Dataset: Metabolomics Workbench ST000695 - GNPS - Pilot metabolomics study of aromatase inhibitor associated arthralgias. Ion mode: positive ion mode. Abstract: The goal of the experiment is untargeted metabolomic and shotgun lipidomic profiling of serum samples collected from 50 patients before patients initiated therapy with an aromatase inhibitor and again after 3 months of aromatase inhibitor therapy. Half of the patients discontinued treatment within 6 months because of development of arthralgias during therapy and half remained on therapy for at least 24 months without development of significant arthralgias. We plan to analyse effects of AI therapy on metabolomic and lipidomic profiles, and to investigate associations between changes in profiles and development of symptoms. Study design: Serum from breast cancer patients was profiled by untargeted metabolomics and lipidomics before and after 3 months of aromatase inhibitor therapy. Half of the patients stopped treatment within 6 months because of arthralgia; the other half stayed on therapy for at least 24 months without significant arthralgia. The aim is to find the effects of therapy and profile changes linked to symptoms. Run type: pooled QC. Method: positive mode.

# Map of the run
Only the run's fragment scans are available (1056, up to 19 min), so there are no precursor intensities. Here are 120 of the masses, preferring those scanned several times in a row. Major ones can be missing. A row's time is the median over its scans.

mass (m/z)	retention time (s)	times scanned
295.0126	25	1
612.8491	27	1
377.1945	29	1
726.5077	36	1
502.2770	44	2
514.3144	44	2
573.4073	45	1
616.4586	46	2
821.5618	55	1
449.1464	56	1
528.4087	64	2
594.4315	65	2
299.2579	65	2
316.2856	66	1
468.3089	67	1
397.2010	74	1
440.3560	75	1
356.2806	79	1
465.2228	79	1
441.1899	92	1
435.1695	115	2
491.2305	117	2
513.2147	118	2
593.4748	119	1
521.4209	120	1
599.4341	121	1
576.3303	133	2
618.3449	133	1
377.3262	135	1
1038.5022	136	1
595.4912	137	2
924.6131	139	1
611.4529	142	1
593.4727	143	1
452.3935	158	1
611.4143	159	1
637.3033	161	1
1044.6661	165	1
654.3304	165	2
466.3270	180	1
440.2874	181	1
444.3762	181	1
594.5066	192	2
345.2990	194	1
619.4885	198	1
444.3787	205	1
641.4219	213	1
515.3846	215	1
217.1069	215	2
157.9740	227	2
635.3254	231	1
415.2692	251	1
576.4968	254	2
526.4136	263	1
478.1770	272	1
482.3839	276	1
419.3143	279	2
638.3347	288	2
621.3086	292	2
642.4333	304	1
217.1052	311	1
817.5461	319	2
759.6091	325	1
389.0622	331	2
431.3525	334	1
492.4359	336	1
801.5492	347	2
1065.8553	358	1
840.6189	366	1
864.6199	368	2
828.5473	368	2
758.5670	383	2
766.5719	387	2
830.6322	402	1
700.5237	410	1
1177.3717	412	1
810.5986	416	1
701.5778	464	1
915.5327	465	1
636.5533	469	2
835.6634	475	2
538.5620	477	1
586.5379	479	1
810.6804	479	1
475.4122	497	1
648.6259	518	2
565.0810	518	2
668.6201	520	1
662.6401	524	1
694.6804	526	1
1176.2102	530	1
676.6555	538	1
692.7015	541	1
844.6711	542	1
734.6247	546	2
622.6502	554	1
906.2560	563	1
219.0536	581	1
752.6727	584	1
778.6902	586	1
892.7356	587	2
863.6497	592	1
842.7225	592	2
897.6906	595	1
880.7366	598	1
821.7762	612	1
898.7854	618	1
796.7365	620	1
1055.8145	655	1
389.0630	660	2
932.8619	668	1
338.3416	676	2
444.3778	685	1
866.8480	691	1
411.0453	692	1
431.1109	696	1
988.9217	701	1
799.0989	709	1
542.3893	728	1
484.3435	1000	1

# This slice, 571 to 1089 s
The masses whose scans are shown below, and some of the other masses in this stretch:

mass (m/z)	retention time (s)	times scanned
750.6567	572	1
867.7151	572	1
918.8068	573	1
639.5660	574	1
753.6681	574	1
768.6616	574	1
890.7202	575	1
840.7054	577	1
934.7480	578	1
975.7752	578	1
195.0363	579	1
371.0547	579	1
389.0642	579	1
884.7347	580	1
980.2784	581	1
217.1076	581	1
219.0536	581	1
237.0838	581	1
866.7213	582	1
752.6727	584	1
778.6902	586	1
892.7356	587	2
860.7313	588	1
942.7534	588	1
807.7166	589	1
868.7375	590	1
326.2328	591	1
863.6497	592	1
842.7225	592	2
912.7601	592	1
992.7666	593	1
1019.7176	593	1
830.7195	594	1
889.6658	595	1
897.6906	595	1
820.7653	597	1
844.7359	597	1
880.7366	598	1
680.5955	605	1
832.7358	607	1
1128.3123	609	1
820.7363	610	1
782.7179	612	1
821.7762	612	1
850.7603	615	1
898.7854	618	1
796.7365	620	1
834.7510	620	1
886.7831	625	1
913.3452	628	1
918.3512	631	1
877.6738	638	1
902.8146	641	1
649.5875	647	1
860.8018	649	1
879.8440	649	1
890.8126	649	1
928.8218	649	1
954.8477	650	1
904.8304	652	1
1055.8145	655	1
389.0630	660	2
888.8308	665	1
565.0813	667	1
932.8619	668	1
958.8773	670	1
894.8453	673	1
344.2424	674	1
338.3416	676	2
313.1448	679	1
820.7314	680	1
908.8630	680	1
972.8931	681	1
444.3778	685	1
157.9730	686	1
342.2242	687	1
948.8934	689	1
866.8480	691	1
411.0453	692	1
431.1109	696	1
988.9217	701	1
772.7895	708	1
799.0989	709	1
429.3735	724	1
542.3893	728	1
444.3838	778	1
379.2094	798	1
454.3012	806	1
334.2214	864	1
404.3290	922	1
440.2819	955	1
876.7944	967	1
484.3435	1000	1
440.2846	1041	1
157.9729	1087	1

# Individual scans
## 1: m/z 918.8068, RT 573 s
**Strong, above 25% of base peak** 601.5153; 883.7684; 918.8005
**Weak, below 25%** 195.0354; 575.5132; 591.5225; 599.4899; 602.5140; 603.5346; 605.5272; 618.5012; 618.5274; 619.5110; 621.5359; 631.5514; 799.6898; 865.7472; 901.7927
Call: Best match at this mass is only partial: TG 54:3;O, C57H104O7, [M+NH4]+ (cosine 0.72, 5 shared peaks). No confident formula. Neutral losses: H2O + NH3 to 883.7684.

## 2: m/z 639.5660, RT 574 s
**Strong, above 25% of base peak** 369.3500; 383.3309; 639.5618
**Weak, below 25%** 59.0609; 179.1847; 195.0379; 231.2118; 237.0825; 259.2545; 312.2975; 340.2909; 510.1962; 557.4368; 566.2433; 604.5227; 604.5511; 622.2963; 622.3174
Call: Best ion formula, uncertain: C43H75O3+. Another ion of the same compound would help confirm this. Confidence 0.68.
Fragment ions: 369.3500 = C27H45+ | 383.3309 = C27H43O+

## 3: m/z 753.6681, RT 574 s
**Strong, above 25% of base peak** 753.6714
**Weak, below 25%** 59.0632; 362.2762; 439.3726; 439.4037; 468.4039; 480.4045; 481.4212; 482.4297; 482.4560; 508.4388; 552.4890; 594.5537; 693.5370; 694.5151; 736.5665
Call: Composition C45H89N2O6+; not identified further. Another ion of the same compound would help confirm this.

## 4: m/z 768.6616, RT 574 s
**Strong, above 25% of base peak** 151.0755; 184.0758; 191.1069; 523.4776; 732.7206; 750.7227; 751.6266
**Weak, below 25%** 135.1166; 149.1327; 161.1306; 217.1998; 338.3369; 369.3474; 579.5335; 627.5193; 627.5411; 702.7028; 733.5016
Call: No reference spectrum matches. No confident formula. By mass alone: 149.1327 C11H17+, 135.1166 C10H15+.

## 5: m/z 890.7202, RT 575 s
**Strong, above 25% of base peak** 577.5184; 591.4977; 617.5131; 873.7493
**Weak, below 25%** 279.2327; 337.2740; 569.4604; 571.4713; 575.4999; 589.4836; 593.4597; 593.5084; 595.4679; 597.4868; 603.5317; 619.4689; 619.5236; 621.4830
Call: Best ion formula, uncertain: C57H96NO6+.
Fragment ions: 571.4713 = C37H63O4+ | 575.4999 = C37H67O4+ | 577.5184 = C37H69O4+ | 591.4977 = C37H67O5+ | 593.4597 = C39H61O4+ | 593.5084 = C37H69O5+ | 595.4679 = C39H63O4+ | 597.4868 = C39H65O4+ | 603.5317 = C39H71O4+ | 617.5131 = C39H69O5+

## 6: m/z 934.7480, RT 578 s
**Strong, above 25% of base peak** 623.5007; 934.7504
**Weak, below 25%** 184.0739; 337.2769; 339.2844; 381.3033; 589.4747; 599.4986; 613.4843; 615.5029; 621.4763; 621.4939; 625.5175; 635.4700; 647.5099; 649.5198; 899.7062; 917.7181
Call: C59H100NO7+; most likely C59H96O7 as [M+NH4]+. No structure assigned. Confidence 0.87. Class: Glycerolipids.
Fragment ions: 599.4986 = C39H67O4+ | 613.4843 = C39H65O5+ | 621.4763 = C37H65O7+ | 623.5007 = C41H67O4+ | 625.5175 = C41H69O4+ | 649.5198 = C43H69O4+ | 899.7062 = C59H95O6+ (loss of H2O + NH3) | 917.7181 = C59H97O7+ (loss of NH3) | 934.7504 = C59H100NO7+ (precursor)

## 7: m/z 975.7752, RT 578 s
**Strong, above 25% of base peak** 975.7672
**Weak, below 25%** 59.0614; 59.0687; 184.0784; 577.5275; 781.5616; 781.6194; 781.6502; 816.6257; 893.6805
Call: Best ion formula, uncertain: C61H103N2O7+. Another ion of the same compound would help confirm this.

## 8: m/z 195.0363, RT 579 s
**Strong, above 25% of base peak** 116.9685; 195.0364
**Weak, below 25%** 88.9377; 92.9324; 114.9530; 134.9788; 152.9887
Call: Reads as inorganic or metal-containing ion. Confidence 0.80.

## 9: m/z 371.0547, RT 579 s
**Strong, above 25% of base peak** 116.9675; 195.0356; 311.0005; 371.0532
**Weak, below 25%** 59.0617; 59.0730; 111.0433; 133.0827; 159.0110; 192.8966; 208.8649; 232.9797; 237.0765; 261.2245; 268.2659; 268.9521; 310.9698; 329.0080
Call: Reads as metal adduct ion. This scan alone may not settle the call. Confidence 0.75.

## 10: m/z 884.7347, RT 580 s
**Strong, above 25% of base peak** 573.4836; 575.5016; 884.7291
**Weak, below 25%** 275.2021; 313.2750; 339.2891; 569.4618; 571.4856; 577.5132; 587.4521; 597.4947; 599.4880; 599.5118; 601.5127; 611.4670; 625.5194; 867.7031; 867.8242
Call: Best ion formula, uncertain: C55H98NO7+.
Fragment ions: 275.2021 = C18H27O2+ | 313.2750 = C19H37O3+ | 339.2891 = C21H39O3+ | 573.4836 = C37H65O4+ | 575.5016 = C37H67O4+ | 599.4880 = C35H67O7+ | 611.4670 = C39H63O5+ | 625.5194 = C41H69O4+ | 867.7031 = C55H95O7+ (loss of NH3) | 884.7291 = C55H98NO7+ (precursor)

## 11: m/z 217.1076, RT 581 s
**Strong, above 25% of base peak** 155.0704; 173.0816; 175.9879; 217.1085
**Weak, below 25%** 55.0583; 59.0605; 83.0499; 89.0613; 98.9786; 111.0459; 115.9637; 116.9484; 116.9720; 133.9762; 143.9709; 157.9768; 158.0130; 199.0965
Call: Tentatively Lactone G (AA-DEG), O=C1CCCCC(=O)OCCOCCO1 (C10H16O5, [M+H]+).

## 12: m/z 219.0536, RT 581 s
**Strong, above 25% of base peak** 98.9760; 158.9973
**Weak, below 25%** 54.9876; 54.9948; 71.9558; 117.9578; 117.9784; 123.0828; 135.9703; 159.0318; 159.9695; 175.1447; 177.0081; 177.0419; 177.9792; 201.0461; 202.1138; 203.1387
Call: Reads as metal adduct ion. Confidence 0.60.

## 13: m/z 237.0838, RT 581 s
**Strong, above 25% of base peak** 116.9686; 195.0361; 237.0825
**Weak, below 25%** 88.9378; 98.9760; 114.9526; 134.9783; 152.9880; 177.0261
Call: Reads as inorganic or metal-containing ion. Confidence 0.93.

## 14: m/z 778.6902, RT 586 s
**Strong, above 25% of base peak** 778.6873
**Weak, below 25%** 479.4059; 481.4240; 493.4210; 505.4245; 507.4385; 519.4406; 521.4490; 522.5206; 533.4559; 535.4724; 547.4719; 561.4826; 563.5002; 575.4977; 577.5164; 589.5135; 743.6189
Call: Composition C48H92NO6+; not identified further. Confidence 1.00. Class: Glycerolipids.
Fragment ions: 479.4059 = C30H55O4+ | 481.4240 = C30H57O4+ | 493.4210 = C31H57O4+ | 505.4245 = C32H57O4+ | 507.4385 = C32H59O4+ | 519.4406 = C33H59O4+ | 522.5206 = C34H68NO2+ | 533.4559 = C34H61O4+ | 535.4724 = C34H63O4+ | 547.4719 = C35H63O4+ | 561.4826 = C36H65O4+ | 563.5002 = C36H67O4+ | 577.5164 = C37H69O4+ | 778.6873 = C48H92NO6+ (precursor)

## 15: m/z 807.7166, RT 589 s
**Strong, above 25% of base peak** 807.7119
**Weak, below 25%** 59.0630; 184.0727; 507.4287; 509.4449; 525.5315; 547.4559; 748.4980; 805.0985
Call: Best ion formula, uncertain: C49H95N2O6+. Another ion of the same compound would help confirm this.

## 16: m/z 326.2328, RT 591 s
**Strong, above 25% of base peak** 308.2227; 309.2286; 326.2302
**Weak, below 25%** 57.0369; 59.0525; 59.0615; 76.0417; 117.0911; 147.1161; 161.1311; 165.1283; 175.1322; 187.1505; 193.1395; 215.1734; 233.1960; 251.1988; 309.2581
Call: Composition C18H32NO4+; not identified further. Confidence 0.97.
Fragment ions: 117.0911 = C6H13O2+ | 161.1311 = C12H17+ | 165.1283 = C11H17O+ | 175.1322 = C9H19O3+ | 251.1988 = C16H27O2+ (loss of C2H5NO2) | 308.2227 = C18H30NO3+ (loss of H2O) | 326.2302 = C18H32NO4+ (precursor)

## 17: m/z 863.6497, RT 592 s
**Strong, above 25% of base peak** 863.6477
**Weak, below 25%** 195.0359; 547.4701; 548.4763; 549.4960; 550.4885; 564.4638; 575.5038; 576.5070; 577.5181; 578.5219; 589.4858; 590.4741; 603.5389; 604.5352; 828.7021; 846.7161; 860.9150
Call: Best ion formula, uncertain: C53H92KO6+.
Fragment ions: 547.4701 = C35H63O4+ | 549.4960 = C34H70KO2+ | 575.5038 = C37H67O4+ | 577.5181 = C37H69O4+ | 603.5389 = C39H71O4+ | 863.6477 = C53H92KO6+ (precursor)

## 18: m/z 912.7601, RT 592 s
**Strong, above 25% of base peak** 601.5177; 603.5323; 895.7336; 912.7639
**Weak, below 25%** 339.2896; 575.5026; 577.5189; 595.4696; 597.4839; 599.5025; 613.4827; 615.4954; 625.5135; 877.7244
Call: Best ion formula, uncertain: C57H102NO7+.
Fragment ions: 599.5025 = C39H67O4+ | 601.5177 = C39H69O4+ | 603.5323 = C39H71O4+ | 613.4827 = C39H65O5+ | 895.7336 = C57H99O7+ (loss of NH3) | 912.7639 = C57H102NO7+ (precursor)

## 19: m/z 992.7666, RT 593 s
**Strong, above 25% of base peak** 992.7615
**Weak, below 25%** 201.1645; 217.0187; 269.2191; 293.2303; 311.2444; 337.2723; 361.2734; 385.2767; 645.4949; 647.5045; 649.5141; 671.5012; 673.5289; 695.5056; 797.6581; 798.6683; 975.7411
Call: Lipid: TG 62:14 (C65H98O6, [M+NH4]+). Sum composition; the individual chains are not resolved.
Fragment ions: 337.2723 = C21H37O3+ | 361.2734 = C23H37O3+ | 647.5045 = C43H67O4+ | 649.5141 = C43H69O4+ | 671.5012 = C45H67O4+ | 695.5056 = C47H67O4+ | 975.7411 = C65H99O6+ (loss of NH3) | 992.7615 = C65H102NO6+ (precursor)

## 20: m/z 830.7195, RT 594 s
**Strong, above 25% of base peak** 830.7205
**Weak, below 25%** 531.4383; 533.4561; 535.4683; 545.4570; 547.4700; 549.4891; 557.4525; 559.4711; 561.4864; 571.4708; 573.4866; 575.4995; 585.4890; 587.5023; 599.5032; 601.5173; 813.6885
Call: Composition C52H96NO6+; not identified further. Confidence 0.99. Class: Glycerolipids.
Fragment ions: 531.4383 = C34H59O4+ | 533.4561 = C34H61O4+ | 535.4683 = C34H63O4+ | 545.4570 = C35H61O4+ | 547.4700 = C35H63O4+ | 549.4891 = C35H65O4+ | 557.4525 = C36H61O4+ | 559.4711 = C36H63O4+ | 561.4864 = C36H65O4+ | 571.4708 = C37H63O4+ | 573.4866 = C37H65O4+ | 575.4995 = C37H67O4+ | 585.4890 = C38H65O4+ | 587.5023 = C38H67O4+ | 599.5032 = C39H67O4+ | 601.5173 = C39H69O4+ | 830.7205 = C52H96NO6+ (precursor)

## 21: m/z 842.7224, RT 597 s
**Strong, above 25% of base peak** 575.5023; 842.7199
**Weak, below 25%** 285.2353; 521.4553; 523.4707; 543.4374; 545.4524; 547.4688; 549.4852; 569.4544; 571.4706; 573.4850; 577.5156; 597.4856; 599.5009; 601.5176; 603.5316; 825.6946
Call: [M+NH4]+ of TG 50:5, C53H92O6 (rule-based lipid annotation).
Fragment ions: 521.4553 = C33H61O4+ | 523.4707 = C33H63O4+ | 543.4374 = C35H59O4+ | 545.4524 = C35H61O4+ | 547.4688 = C35H63O4+ | 549.4852 = C35H65O4+ | 569.4544 = C37H61O4+ | 571.4706 = C37H63O4+ | 573.4850 = C37H65O4+ | 575.5023 = C37H67O4+ | 577.5156 = C37H69O4+ | 597.4856 = C39H65O4+ | 599.5009 = C39H67O4+ | 601.5176 = C39H69O4+ | 603.5316 = C39H71O4+ | 825.6946 = C53H93O6+ (loss of NH3) | 842.7199 = C53H96NO6+ (precursor)

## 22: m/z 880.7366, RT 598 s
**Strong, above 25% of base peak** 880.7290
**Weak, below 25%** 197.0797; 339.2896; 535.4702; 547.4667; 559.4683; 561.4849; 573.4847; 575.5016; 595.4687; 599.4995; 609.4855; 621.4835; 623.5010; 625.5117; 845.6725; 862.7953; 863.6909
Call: Lipid: TG 53:7 (C56H94O6, [M+NH4]+).
Fragment ions: 197.0797 = C10H13O4+ | 339.2896 = C21H39O3+ | 535.4702 = C34H63O4+ | 559.4683 = C36H63O4+ | 561.4849 = C36H65O4+ | 573.4847 = C37H65O4+ | 575.5016 = C37H67O4+ | 595.4687 = C39H63O4+ | 599.4995 = C39H67O4+ | 609.4855 = C40H65O4+ | 621.4835 = C41H65O4+ | 623.5010 = C41H67O4+ | 880.7290 = C56H98NO6+ (precursor)

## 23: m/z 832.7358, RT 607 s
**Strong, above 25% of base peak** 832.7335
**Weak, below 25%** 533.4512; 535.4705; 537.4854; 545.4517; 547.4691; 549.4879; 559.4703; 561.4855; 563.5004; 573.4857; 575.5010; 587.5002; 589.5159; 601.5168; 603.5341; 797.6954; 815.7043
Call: Composition C52H98NO6+; not identified further. Confidence 1.00. Class: Glycerolipids.
Fragment ions: 535.4705 = C34H63O4+ | 537.4854 = C34H65O4+ | 545.4517 = C35H61O4+ | 547.4691 = C35H63O4+ | 549.4879 = C35H65O4+ | 559.4703 = C36H63O4+ | 561.4855 = C36H65O4+ | 563.5004 = C36H67O4+ | 573.4857 = C37H65O4+ | 575.5010 = C37H67O4+ | 587.5002 = C38H67O4+ | 589.5159 = C38H69O4+ | 601.5168 = C39H69O4+ | 603.5341 = C39H71O4+ | 797.6954 = C52H93O5+ (loss of H2O + NH3) | 832.7335 = C52H98NO6+ (precursor)

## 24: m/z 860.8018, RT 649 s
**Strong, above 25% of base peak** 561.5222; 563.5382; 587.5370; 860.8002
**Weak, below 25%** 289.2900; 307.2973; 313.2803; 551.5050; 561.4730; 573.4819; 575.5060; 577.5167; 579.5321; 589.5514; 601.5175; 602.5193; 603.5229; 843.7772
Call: [M+NH4]+ of C55H102O5. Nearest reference: TG O-52:3; the fit is partial. (ether triacylglycerol).
Fragment ions: 561.5222 = C37H69O3+ | 563.5382 = C37H71O3+ | 575.5060 = C37H67O4+ | 587.5370 = C39H71O3+ | 860.8002 = C55H106NO5+ (precursor)

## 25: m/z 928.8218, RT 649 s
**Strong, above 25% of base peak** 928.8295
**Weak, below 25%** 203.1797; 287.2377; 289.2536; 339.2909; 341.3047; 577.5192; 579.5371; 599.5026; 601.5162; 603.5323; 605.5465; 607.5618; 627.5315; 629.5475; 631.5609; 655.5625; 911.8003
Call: C59H110NO6+; most likely C59H106O6 as [M+NH4]+. No structure assigned. Confidence 0.97. Class: Glycerolipids.
Fragment ions: 203.1797 = C15H23+ | 287.2377 = C20H31O+ | 289.2536 = C20H33O+ | 339.2909 = C21H39O3+ | 341.3047 = C21H41O3+ | 577.5192 = C37H69O4+ | 599.5026 = C39H67O4+ | 601.5162 = C39H69O4+ | 603.5323 = C39H71O4+ | 605.5465 = C39H73O4+ | 607.5618 = C39H75O4+ | 627.5315 = C41H71O4+ | 629.5475 = C41H73O4+ | 631.5609 = C41H75O4+ | 655.5625 = C43H75O4+ | 911.8003 = C59H107O6+ (loss of NH3) | 928.8295 = C59H110NO6+ (precursor)

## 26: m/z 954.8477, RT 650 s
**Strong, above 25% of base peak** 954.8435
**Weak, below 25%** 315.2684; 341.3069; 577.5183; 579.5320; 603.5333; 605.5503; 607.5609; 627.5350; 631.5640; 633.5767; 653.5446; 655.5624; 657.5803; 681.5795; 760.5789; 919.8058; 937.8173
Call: [M+NH4]+ of TG 58:5, C61H108O6 (rule-based lipid annotation).
Fragment ions: 315.2684 = C22H35O+ | 577.5183 = C37H69O4+ | 579.5320 = C37H71O4+ | 603.5333 = C39H71O4+ | 605.5503 = C39H73O4+ | 607.5609 = C39H75O4+ | 627.5350 = C41H71O4+ | 631.5640 = C41H75O4+ | 633.5767 = C41H77O4+ | 653.5446 = C43H73O4+ | 655.5624 = C43H75O4+ | 657.5803 = C43H77O4+ | 681.5795 = C45H77O4+ | 919.8058 = C61H107O5+ (loss of H2O + NH3) | 937.8173 = C61H109O6+ (loss of NH3) | 954.8435 = C61H112NO6+ (precursor)

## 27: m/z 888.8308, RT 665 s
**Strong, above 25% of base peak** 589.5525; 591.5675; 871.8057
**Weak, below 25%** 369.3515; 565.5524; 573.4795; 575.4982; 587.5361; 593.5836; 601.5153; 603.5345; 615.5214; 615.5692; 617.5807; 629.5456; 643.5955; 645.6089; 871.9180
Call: Best ion formula, uncertain: C57H110NO5+.
Fragment ions: 565.5524 = C37H73O3+ | 575.4982 = C37H67O4+ | 587.5361 = C39H71O3+ | 589.5525 = C39H73O3+ | 591.5675 = C39H75O3+ | 593.5836 = C39H77O3+ | 603.5345 = C39H71O4+ | 615.5692 = C41H75O3+ | 871.8057 = C57H107O5+ (loss of NH3)

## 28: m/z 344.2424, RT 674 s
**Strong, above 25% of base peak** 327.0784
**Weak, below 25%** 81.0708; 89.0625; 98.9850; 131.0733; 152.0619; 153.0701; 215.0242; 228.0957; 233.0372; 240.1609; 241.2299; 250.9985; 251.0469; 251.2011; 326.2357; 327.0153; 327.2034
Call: Composition C18H34NO5+; not identified further. Another ion of the same compound would help confirm this. Much of the strong signal is not assigned to this ion.

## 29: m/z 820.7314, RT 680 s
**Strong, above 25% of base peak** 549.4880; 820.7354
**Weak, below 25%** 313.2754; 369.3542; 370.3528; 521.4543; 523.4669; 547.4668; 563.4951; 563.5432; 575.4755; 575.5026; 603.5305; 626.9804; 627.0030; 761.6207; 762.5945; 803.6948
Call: C51H98NO6+; most likely C51H94O6 as [M+NH4]+. No structure assigned. Confidence 0.90. Class: Glycerolipids.
Fragment ions: 313.2754 = C19H37O3+ | 369.3542 = C27H45+ | 521.4543 = C33H61O4+ | 549.4880 = C35H65O4+ | 563.5432 = C37H71O3+ | 575.5026 = C37H67O4+ | 603.5305 = C39H71O4+ | 820.7354 = C51H98NO6+ (precursor)

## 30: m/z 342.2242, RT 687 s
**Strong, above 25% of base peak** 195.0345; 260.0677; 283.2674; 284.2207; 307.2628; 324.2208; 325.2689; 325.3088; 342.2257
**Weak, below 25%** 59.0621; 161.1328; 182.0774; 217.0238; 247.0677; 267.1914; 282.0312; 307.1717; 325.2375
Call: Best ion formula, uncertain: C18H32NO5+. The call may need more than this one scan. Much of the strong signal is not assigned to this ion.

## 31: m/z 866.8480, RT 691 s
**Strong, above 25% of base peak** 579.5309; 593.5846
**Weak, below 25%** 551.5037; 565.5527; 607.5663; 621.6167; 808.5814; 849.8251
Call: Composition C55H112NO5+; not identified further.

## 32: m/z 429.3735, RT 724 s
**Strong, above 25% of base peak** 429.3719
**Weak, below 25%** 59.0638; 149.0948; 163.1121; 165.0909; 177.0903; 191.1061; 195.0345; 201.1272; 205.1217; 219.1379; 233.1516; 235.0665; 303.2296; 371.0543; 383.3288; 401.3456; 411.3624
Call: C29H49O2+; most likely C29H48O2 as [M+H]+. No structure assigned. Confidence 0.82. Class: Prenol lipids.
Fragment ions: 149.0948 = C10H13O+ | 163.1121 = C11H15O+ | 165.0909 = C10H13O2+ | 177.0903 = C11H13O2+ | 191.1061 = C12H15O2+ | 201.1272 = C14H17O+ | 205.1217 = C13H17O2+ | 219.1379 = C14H19O2+ | 233.1516 = C15H21O2+ | 303.2296 = C20H31O2+ | 383.3288 = C27H43O+ (loss of C2H6O) | 411.3624 = C29H47O+ (loss of H2O) | 429.3719 = C29H49O2+ (precursor)
Possible structures for C29H48O2 [M+H]+ (probability): Cc1c(C)c2c(c(C)c1O)CCC(C)(C=CCC(C)CCCC(C)CCCC(C)C)O2: 25% | C=C(C)C(CCC(C)CCCC(C)C)CCC1(C)CCc2c(C)c(O)c(C)c(C)c2O1: 3% | none of these: 72%

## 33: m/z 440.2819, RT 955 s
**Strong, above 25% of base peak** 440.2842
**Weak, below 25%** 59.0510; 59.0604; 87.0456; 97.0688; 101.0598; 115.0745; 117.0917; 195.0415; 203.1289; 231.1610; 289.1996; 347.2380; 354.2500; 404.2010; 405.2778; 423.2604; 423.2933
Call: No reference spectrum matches. No confident formula. By mass alone: 117.0917 C6H13O2+, 59.0604 C2H7N2+.

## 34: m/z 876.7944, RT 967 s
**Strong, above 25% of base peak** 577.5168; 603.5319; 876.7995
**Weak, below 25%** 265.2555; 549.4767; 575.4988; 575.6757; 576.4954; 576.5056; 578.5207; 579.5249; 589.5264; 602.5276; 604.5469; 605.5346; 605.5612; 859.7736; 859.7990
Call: Level 3: TG 52:2 | C55H102O6 | [M+NH4]+.
Fragment ions: 575.4988 = C37H67O4+ | 577.5168 = C37H69O4+ | 603.5319 = C39H71O4+ | 876.7995 = C55H106NO6+ (precursor)

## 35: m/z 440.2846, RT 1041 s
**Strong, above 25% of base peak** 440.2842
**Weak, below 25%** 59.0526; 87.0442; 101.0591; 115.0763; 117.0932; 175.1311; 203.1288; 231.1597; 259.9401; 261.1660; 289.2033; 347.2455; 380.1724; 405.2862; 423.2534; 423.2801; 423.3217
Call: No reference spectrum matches. No confident formula. By mass alone: 115.0763 C6H11O2+, 87.0442 C4H7O2+.

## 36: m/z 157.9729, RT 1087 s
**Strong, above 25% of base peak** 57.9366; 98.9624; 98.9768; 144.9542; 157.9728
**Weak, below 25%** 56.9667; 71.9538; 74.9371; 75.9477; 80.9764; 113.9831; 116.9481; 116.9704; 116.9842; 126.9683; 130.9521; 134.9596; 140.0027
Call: Reads as inorganic or metal-containing ion. Confidence 0.80.

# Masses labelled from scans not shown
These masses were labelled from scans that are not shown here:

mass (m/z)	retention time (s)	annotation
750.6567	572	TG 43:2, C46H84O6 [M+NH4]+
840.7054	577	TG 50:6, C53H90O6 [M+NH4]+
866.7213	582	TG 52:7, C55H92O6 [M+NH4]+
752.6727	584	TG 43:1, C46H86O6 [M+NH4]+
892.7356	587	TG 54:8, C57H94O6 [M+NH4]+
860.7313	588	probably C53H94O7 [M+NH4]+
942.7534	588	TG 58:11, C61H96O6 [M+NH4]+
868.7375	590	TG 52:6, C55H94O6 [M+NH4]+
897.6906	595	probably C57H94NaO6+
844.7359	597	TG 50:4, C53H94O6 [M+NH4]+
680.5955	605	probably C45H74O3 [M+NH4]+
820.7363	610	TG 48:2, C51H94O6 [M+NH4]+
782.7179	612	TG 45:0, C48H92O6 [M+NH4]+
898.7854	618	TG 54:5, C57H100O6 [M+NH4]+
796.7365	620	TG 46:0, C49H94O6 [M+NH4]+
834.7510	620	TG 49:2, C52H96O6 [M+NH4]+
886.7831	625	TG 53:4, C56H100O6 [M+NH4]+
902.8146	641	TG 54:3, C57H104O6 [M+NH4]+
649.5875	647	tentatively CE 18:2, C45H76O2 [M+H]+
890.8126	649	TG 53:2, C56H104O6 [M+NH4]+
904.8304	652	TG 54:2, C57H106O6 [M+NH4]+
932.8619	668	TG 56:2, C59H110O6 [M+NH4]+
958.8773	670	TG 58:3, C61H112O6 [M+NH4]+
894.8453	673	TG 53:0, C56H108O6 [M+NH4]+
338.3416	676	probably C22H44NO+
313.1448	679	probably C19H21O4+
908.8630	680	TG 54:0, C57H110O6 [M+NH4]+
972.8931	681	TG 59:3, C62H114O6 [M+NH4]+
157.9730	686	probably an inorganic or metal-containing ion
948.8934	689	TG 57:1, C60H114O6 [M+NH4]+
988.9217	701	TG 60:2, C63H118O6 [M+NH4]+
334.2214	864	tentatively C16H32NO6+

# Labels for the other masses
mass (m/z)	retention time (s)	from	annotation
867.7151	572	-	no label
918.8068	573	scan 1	no label
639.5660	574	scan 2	tentatively C43H75O3+
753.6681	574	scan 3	probably C45H89N2O6+
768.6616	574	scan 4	no label
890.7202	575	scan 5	tentatively C57H96NO6+
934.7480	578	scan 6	probably C59H96O7 [M+NH4]+
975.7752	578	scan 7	tentatively C61H103N2O7+
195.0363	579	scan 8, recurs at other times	probably an inorganic or metal-containing ion (perhaps background, or a peak's tail)
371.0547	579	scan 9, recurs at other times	probably a metal adduct ion (perhaps background, or a peak's tail)
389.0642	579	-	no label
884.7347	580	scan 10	tentatively C55H98NO7+
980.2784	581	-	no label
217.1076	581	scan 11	tentatively Lactone G (AA-DEG), C10H16O5 [M+H]+, usually a lab contaminant
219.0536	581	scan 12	probably a metal adduct ion
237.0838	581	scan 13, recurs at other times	probably an inorganic or metal-containing ion (perhaps background, or a peak's tail)
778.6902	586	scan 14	C48H92NO6+
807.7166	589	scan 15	tentatively C49H95N2O6+
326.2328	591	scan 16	C18H32NO4+
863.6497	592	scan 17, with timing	probably [M+K]+ of the molecule that gives 842.7225 (TG 50:5)
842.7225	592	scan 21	TG 50:5, C53H92O6 [M+NH4]+
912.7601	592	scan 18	tentatively C57H102NO7+
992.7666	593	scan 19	TG 62:14, C65H98O6 [M+NH4]+
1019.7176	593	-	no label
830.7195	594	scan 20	C52H96NO6+
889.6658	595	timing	probably [M+K]+ of the molecule that gives 868.7375 (TG 52:6)
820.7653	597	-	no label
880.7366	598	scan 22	TG 53:7, C56H94O6 [M+NH4]+
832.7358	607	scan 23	C52H98NO6+
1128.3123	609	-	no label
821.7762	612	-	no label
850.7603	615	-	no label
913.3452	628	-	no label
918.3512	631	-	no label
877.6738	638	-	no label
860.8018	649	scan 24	tentatively TG O-52:3 or an isomer, C55H102O5 [M+NH4]+
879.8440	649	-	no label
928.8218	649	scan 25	probably C59H106O6 [M+NH4]+
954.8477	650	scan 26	TG 58:5, C61H108O6 [M+NH4]+
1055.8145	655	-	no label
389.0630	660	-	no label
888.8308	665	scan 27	tentatively C57H110NO5+
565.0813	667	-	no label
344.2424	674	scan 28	probably C18H34NO5+ (the spectrum may be mixed)
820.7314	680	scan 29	probably C51H94O6 [M+NH4]+
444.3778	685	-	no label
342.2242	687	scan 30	tentatively C18H32NO5+ (the spectrum may be mixed)
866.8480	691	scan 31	probably C55H112NO5+
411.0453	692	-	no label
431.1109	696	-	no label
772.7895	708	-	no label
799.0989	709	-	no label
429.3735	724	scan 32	probably C29H48O2 [M+H]+
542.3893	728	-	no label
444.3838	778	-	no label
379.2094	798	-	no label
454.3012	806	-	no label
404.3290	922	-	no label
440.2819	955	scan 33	no label
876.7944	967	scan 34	TG 52:2, C55H102O6 [M+NH4]+
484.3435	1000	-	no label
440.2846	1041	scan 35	no label
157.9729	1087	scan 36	probably an inorganic or metal-containing ion

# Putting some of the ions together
- At 590 s, 2 masses probably come from one molecule, TG 52:6 (C55H94O6): 868.7375 [M+NH4]+ and 889.6658 [M+K]+.
- At 592 s, 2 masses probably come from one molecule, TG 50:5 (C53H92O6): 842.7225 [M+NH4]+ and 863.6497 [M+K]+.